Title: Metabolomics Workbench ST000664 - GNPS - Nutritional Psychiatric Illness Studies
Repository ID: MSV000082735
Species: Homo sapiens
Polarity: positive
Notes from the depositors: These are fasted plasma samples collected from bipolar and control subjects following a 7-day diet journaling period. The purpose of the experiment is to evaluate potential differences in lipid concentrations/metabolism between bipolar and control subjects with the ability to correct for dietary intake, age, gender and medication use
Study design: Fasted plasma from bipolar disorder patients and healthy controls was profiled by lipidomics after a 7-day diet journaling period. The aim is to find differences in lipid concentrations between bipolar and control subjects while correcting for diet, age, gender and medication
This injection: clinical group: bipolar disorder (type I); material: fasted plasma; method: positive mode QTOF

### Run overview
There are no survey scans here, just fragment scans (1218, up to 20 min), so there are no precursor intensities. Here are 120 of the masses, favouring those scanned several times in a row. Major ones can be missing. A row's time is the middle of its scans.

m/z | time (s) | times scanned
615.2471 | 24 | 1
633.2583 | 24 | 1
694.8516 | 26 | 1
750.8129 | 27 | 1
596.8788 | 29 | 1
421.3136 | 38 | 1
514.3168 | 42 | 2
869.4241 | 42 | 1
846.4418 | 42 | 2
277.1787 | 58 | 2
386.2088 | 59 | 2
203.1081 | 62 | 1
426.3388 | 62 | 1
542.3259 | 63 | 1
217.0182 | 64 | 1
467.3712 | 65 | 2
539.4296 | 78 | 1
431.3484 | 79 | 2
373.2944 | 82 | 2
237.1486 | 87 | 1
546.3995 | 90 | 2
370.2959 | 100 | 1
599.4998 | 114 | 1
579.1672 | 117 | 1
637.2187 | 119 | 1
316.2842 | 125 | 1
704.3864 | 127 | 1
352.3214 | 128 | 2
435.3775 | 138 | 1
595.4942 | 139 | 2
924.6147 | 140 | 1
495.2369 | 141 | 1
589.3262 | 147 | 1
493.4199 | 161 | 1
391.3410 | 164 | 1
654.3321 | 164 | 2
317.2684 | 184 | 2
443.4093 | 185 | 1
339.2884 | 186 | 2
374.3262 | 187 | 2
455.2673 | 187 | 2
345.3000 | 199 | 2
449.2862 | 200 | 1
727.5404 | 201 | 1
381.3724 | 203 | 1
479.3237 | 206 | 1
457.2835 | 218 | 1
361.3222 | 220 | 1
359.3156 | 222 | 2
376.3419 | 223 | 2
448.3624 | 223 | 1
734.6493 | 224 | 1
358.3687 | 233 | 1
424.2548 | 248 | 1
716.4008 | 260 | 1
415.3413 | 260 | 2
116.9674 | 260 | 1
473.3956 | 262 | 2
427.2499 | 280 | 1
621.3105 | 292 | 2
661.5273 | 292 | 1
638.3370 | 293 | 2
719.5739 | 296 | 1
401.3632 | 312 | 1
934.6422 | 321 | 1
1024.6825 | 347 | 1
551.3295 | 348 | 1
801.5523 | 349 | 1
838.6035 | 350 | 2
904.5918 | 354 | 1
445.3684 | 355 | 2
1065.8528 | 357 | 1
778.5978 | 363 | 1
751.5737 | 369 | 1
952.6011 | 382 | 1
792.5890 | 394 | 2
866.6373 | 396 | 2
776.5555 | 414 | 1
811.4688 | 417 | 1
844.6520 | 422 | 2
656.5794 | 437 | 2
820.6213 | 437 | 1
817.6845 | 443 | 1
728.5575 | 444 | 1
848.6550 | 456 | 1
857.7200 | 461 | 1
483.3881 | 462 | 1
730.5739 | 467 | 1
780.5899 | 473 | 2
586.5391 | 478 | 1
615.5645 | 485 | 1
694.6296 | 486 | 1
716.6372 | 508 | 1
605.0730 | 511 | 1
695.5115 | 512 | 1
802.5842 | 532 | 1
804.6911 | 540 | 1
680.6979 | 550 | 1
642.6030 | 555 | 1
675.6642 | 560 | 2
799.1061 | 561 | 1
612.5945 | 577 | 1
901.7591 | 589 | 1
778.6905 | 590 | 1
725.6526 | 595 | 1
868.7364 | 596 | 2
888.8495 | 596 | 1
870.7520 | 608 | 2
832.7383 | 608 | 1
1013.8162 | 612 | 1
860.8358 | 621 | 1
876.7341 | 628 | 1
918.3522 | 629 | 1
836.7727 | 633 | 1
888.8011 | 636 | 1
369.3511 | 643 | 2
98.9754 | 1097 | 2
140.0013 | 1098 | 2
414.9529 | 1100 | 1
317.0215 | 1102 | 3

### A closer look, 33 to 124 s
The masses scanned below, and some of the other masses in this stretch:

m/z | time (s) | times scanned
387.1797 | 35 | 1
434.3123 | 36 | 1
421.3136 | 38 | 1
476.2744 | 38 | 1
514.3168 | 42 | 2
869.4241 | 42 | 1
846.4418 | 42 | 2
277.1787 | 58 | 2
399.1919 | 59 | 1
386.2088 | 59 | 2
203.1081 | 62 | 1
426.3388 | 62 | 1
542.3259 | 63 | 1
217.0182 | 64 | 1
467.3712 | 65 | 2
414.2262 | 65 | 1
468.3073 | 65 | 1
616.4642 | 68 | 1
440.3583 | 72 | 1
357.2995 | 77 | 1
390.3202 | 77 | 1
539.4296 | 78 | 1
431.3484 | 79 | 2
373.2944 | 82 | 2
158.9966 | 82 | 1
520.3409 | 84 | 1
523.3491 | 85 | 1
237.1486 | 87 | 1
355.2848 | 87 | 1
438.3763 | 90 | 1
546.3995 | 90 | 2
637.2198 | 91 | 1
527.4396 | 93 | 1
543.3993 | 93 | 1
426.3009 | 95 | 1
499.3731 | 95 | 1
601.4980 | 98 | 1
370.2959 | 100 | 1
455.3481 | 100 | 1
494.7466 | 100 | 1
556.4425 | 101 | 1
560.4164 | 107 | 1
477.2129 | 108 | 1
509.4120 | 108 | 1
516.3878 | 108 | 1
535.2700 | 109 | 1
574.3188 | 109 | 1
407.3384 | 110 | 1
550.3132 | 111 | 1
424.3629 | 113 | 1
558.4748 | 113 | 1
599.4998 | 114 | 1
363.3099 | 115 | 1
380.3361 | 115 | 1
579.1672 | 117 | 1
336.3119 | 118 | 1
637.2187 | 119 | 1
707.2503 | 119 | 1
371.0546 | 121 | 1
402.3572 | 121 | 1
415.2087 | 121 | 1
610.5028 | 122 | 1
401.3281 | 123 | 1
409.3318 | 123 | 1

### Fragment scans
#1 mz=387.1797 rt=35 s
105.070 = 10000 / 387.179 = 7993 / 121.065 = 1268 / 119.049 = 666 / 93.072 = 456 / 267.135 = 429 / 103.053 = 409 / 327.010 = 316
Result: C22H27O6+; most likely C22H26O6 as [M+H]+. No structure assigned.
Possible structures for C22H26O6 [M+H]+ (probability):
0.51 Cc1ccc(C2OC3COC(c4ccc(C)cc4)OC3C(C(O)CO)O2)cc1
0.05 Cc1ccc(C2OCC(C3OC(c4ccc(C)cc4)OC3C(O)CO)O2)cc1
0.04 Cc1ccc(C2OCC(C(O)C(O)C3COC(c4ccc(C)cc4)O3)O2)cc1
0.40 not listed
Peak assignments:
103.053 = C8H7+
105.070 = C8H9+
119.049 = C8H7O+
121.065 = C8H9O+
387.179 = C22H27O6+ (precursor)

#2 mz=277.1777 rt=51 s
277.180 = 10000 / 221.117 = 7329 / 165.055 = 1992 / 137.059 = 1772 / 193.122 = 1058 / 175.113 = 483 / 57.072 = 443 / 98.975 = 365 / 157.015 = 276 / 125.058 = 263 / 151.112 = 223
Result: Level 3: related to the [M+H]+ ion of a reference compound, CCc1ccc(C(=O)OC(CC)C(C)C)cc1, with +C2H2O (+42.0106 Da). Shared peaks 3, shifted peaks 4. That gives C17H24O3 ([M+H]+). Treat the relationship as a lead only.
Peak assignments:
137.059 = C8H9O2+
165.055 = C9H9O3+
221.117 = C13H17O3+ loss of C4H8
277.180 = C17H25O3+ (precursor)

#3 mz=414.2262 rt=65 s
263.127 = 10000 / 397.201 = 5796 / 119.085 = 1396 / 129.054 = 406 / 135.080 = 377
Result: C24H32NO5+; most likely C24H28O5 as [M+NH4]+. No structure assigned.
Peak assignments:
119.085 = C9H11+
129.054 = C6H9O3+
263.127 = C15H19O4+
397.201 = C24H29O5+ loss of NH3

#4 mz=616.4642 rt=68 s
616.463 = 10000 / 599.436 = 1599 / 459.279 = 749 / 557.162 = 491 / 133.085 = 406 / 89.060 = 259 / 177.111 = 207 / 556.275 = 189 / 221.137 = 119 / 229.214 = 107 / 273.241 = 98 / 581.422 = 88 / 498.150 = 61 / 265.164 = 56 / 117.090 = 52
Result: C30H66NO11+; most likely C30H62O11 as [M+NH4]+. No structure assigned.
Possible structures for C30H62O11 [M+NH4]+ (probability):
0.45 CCCCCCCCCCOCCOCCOCCOCCOCCOCCOCCOCCOCCOCCO
0.05 CCCCCCC(CCC)OCCOCCOCCOCCOCCOCCOCCOCCOCCOCCO
0.50 not listed
Peak assignments:
89.060 = C4H9O2+
459.279 = C20H43O11+
599.436 = C30H63O11+ loss of NH3
616.463 = C30H66NO11+ (precursor)

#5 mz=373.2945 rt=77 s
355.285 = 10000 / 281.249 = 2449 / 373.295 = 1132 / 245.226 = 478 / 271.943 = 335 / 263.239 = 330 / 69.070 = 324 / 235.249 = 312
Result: Composition C21H41O5+; not identified further. Class: Glycerolipids.
Peak assignments:
245.226 = C18H29+
281.249 = C18H33O2+ loss of C3H8O3
355.285 = C21H39O4+ loss of H2O
373.295 = C21H41O5+ (precursor)

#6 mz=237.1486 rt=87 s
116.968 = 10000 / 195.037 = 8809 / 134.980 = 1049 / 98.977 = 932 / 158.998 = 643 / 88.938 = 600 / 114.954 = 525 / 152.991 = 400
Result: Ion formula probably C14H21O3+. This spectrum alone may not be enough to confirm it. Much of the strong signal is not assigned to this ion.

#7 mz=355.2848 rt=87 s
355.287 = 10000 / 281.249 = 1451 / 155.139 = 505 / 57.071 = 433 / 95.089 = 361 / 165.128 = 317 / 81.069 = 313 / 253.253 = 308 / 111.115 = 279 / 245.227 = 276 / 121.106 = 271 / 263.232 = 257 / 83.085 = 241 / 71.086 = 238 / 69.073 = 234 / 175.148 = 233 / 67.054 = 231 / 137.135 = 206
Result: Composition C21H39O4+; not identified further.
Peak assignments:
67.054 = C5H7+
71.086 = C5H11+
83.085 = C6H11+
165.128 = C11H17O+
175.148 = C13H19+
245.227 = C18H29+
253.253 = C17H33O+
281.249 = C18H33O2+ loss of C3H6O2
355.287 = C21H39O4+ (precursor)

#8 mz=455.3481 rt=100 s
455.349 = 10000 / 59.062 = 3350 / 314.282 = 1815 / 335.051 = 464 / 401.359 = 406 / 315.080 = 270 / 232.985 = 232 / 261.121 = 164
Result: Composition C25H47N2O5+; not identified further. Another ion of the same compound would help confirm this.

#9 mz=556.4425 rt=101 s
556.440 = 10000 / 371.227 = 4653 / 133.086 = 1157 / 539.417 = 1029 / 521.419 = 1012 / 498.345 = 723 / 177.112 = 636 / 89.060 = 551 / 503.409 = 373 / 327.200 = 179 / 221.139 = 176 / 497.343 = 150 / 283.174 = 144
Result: [M+NH4]+ of C28H58O9; a weak lead is Octaethylene glycol monododecyl ether, CCCCCCCCCCCCOCCOCCOCCOCCOCCOCCOCCOCCO or something close to it. Class: Organooxygen compounds.
Peak assignments:
89.060 = C4H9O2+
133.086 = C6H13O3+
177.112 = C8H17O4+
371.227 = C16H35O9+
539.417 = C28H59O9+ loss of NH3
556.440 = C28H62NO9+ (precursor)

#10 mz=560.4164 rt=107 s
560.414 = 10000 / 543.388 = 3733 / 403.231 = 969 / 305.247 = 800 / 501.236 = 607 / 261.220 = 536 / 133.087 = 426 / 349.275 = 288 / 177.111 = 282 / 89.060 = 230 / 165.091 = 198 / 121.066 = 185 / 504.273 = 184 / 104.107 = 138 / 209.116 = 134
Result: C30H58NO8+; most likely C30H54O8 as [M+NH4]+. No structure assigned.
Possible structures for C30H54O8 [M+NH4]+ (probability):
0.11 CCCCCCCCCCc1ccc(OCCOCCOCCOCCOCCOCCOCCO)cc1 (in silico)
0.04 CCCCCCCC(C)(C)c1ccc(OCCOCCOCCOCCOCCOCCOCCO)cc1 (in silico)
0.85 not listed
Peak assignments:
121.066 = C8H9O+
165.091 = C10H13O2+
305.247 = C20H33O2+
403.231 = C20H35O8+
543.388 = C30H55O8+ loss of NH3
560.414 = C30H58NO8+ (precursor)

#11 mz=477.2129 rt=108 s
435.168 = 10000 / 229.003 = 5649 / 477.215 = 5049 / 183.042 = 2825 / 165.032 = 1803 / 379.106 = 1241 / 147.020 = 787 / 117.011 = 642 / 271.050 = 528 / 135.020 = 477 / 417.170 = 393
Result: Ion formula probably C22H39O7P2+. Class: Benzene and substituted derivatives.
Peak assignments:
135.020 = C4H8O3P+
147.020 = C5H8O3P+
165.032 = C5H10O4P+
229.003 = C5H11O6P2+
271.050 = C8H17O6P2+
379.106 = C15H25O7P2+ loss of C7H14
435.168 = C19H33O7P2+ loss of C3H6
477.215 = C22H39O7P2+ (precursor)

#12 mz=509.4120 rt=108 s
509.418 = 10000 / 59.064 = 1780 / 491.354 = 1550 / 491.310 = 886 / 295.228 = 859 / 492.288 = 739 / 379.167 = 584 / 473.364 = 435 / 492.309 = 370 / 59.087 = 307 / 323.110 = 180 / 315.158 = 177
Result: Ion formula probably C26H57N2O7+. Another ion of the same compound would help confirm this.

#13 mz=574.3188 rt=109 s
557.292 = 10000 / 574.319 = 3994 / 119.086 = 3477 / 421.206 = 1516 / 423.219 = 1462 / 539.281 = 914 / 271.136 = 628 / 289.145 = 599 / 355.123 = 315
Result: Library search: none. No confident formula. Mass differences fit NH3 to 557.292. Fragments with one fitting formula: 119.086 C9H11+.

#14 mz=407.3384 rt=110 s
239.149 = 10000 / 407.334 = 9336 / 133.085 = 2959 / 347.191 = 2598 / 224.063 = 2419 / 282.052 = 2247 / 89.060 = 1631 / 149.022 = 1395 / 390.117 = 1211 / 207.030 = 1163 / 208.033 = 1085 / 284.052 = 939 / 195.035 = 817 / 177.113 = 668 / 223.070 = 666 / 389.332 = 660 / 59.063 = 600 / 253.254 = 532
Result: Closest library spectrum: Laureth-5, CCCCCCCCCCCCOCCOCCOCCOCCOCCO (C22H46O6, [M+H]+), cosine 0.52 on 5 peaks; too weak to name it. Formula candidates: C22H47O6+, score 0.09. Fragments with one fitting formula: 89.060 C4H9O2+. Possible markers: 89.060 (polyethylene glycol unit).

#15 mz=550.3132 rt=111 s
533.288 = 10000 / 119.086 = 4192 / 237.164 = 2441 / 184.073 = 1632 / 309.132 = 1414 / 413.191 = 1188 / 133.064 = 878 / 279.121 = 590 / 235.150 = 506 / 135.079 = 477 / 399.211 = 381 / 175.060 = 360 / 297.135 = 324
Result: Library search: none. Formula candidates: C28H44N3O8+, score 0.16. Mass differences fit NH3 to 533.288. Fragments with one fitting formula: 119.086 C9H11+.

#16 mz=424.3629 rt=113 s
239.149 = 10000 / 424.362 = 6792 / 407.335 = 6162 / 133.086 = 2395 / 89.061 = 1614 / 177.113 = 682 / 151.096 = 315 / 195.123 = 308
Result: [M+NH4]+ of C22H46O6; probably Laureth-5, CCCCCCCCCCCCOCCOCCOCCOCCOCCO or a near isomer. Class: Organooxygen compounds.
Peak assignments:
239.149 = C10H23O6+
407.335 = C22H47O6+ loss of NH3
424.362 = C22H50NO6+ (precursor)

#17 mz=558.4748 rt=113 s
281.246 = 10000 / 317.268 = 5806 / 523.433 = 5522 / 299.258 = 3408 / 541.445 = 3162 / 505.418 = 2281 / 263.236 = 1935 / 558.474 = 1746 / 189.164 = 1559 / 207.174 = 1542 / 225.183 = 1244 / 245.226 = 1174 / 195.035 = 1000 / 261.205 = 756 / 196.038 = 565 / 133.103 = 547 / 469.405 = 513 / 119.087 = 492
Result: Ion formula probably C32H64NO6+.
Peak assignments:
119.087 = C9H11+
189.164 = C14H21+
207.174 = C14H23O+
245.226 = C18H29+
261.205 = C14H29O4+
263.236 = C18H31O+
281.246 = C18H33O2+
299.258 = C18H35O3+
317.268 = C18H37O4+
469.405 = C32H53O2+
523.433 = C32H59O5+ loss of H2O + NH3
541.445 = C32H61O6+ loss of NH3
558.474 = C32H64NO6+ (precursor)

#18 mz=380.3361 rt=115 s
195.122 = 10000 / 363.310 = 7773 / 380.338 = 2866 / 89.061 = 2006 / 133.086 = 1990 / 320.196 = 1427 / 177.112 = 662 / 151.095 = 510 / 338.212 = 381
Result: [M+NH4]+ of C20H42O5; probably 3,6,9,12-Tetraoxatetracosan-1-ol, CCCCCCCCCCCCOCCOCCOCCOCCO or a near isomer. Class: Organooxygen compounds.
Peak assignments:
195.122 = C8H19O5+
363.310 = C20H43O5+ loss of NH3
380.338 = C20H46NO5+ (precursor)

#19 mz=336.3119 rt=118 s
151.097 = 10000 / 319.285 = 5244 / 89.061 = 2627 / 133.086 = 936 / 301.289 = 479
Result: [M+NH4]+ of C18H38O4; probably Triethylene Glycol Monododecyl Ether, CCCCCCCCCCCCOCCOCCOCCO or a near isomer.
Peak assignments:
151.097 = C6H15O4+
319.285 = C18H39O4+ loss of NH3

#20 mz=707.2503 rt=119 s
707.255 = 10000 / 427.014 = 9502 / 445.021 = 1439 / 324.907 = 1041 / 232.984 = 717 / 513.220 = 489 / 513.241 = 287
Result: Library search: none. Formula candidates: C25H49NaO19P+, score 0.10.

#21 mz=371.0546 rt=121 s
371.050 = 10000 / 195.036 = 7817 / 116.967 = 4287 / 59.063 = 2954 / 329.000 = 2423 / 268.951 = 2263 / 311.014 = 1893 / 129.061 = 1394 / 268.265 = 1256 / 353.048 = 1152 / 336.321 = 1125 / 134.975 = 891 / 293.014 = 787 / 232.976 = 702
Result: Reads as metal adduct ion. This scan alone may not settle the call.

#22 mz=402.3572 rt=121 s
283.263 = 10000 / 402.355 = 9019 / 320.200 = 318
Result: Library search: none. Formula candidates: C23H48NO4+, score 0.73.

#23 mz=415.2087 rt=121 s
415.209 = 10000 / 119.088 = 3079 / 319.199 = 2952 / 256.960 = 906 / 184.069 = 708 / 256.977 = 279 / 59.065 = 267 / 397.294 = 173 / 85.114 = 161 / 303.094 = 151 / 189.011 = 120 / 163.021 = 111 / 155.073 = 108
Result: Ion formula probably C22H32NaO6+. This scan alone may not settle the call.

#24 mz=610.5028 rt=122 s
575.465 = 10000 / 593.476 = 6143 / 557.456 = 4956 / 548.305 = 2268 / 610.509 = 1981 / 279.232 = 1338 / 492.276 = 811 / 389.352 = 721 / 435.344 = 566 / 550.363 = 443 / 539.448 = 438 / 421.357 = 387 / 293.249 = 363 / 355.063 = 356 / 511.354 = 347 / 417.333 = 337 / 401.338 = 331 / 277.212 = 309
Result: C36H68NO6+; most likely C36H64O6 as [M+NH4]+. No structure assigned.
Peak assignments:
279.232 = C18H31O2+
539.448 = C36H59O3+
557.456 = C36H61O4+ loss of 2 H2O + NH3
575.465 = C36H63O5+ loss of H2O + NH3
593.476 = C36H65O6+ loss of NH3
610.509 = C36H68NO6+ (precursor)

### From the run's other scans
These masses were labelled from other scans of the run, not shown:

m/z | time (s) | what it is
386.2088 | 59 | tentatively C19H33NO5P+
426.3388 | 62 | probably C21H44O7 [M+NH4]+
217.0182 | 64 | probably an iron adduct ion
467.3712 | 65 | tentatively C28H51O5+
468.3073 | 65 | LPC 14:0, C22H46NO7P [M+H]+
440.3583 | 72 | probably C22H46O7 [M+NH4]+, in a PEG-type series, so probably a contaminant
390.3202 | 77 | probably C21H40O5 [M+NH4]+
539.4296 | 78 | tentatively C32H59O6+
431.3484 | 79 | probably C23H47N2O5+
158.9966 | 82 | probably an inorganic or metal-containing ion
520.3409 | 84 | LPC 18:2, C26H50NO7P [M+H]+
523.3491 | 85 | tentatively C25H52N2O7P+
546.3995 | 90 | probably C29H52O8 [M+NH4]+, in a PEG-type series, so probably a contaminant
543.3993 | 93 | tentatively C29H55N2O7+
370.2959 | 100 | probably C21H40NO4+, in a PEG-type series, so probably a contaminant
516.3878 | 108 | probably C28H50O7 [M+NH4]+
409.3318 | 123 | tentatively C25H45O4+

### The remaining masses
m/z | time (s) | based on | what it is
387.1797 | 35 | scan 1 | probably C22H26O6 [M+H]+
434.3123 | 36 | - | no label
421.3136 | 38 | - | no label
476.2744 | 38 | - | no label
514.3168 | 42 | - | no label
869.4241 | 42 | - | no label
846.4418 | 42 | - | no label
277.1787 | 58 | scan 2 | probably C17H24O3 [M+H]+
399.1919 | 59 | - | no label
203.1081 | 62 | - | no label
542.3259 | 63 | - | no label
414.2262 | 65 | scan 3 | probably C24H28O5 [M+NH4]+
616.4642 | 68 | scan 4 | probably C30H62O11 [M+NH4]+, in a PEG-type series, so probably a contaminant
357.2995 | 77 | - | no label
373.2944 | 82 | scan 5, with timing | probably [M+H]+ of the molecule that gives 390.3202 (C21H40O5)
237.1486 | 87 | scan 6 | tentatively C14H21O3+ (the spectrum may be mixed)
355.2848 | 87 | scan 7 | C21H39O4+
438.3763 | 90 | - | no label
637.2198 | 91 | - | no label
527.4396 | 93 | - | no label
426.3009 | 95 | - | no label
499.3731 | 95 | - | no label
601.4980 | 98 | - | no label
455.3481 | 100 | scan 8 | probably C25H47N2O5+
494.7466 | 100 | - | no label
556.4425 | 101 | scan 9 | tentatively Octaethylene glycol monododecyl ether or an isomer, C28H58O9 [M+NH4]+, usually a lab contaminant
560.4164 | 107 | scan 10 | probably C30H54O8 [M+NH4]+
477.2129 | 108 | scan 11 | tentatively C22H39O7P2+
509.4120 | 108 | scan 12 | tentatively C26H57N2O7+
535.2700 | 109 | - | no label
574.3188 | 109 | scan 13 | no label
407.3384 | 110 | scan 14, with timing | probably [M+H]+ of the molecule that gives 424.3629 (likely Laureth-5 or an isomer), usually a lab contaminant
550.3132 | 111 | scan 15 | no label
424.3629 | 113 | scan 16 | likely Laureth-5 or an isomer, C22H46O6 [M+NH4]+, usually a lab contaminant
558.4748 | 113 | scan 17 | tentatively C32H64NO6+
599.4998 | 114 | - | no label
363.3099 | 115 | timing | probably [M+H]+ of the molecule that gives 380.3361 (likely 3,6,9,12-Tetraoxatetracosan-1-ol or an isomer), usually a lab contaminant
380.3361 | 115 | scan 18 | likely 3,6,9,12-Tetraoxatetracosan-1-ol or an isomer, C20H42O5 [M+NH4]+, usually a lab contaminant
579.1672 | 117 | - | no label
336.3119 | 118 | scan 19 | likely Triethylene Glycol Monododecyl Ether or an isomer, C18H38O4 [M+NH4]+, usually a lab contaminant
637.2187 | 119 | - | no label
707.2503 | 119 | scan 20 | no label
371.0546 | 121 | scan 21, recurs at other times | probably a metal adduct ion (perhaps background, or a peak's tail)
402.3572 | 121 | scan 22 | no label
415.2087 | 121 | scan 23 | tentatively C22H32NaO6+
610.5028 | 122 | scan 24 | probably C36H64O6 [M+NH4]+
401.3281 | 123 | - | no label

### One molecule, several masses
- At 77 s, 2 masses probably come from one molecule, C21H40O5: 390.3202 [M+NH4]+ and 373.2944 [M+H]+.
- At 113 s, 2 masses probably come from one molecule, likely Laureth-5 or an isomer (C22H46O6), usually a lab contaminant: 424.3629 [M+NH4]+ and 407.3384 [M+H]+.
- At 115 s, 2 masses probably come from one molecule, likely 3,6,9,12-Tetraoxatetracosan-1-ol or an isomer (C20H42O5), usually a lab contaminant: 380.3361 [M+NH4]+ and 363.3099 [M+H]+.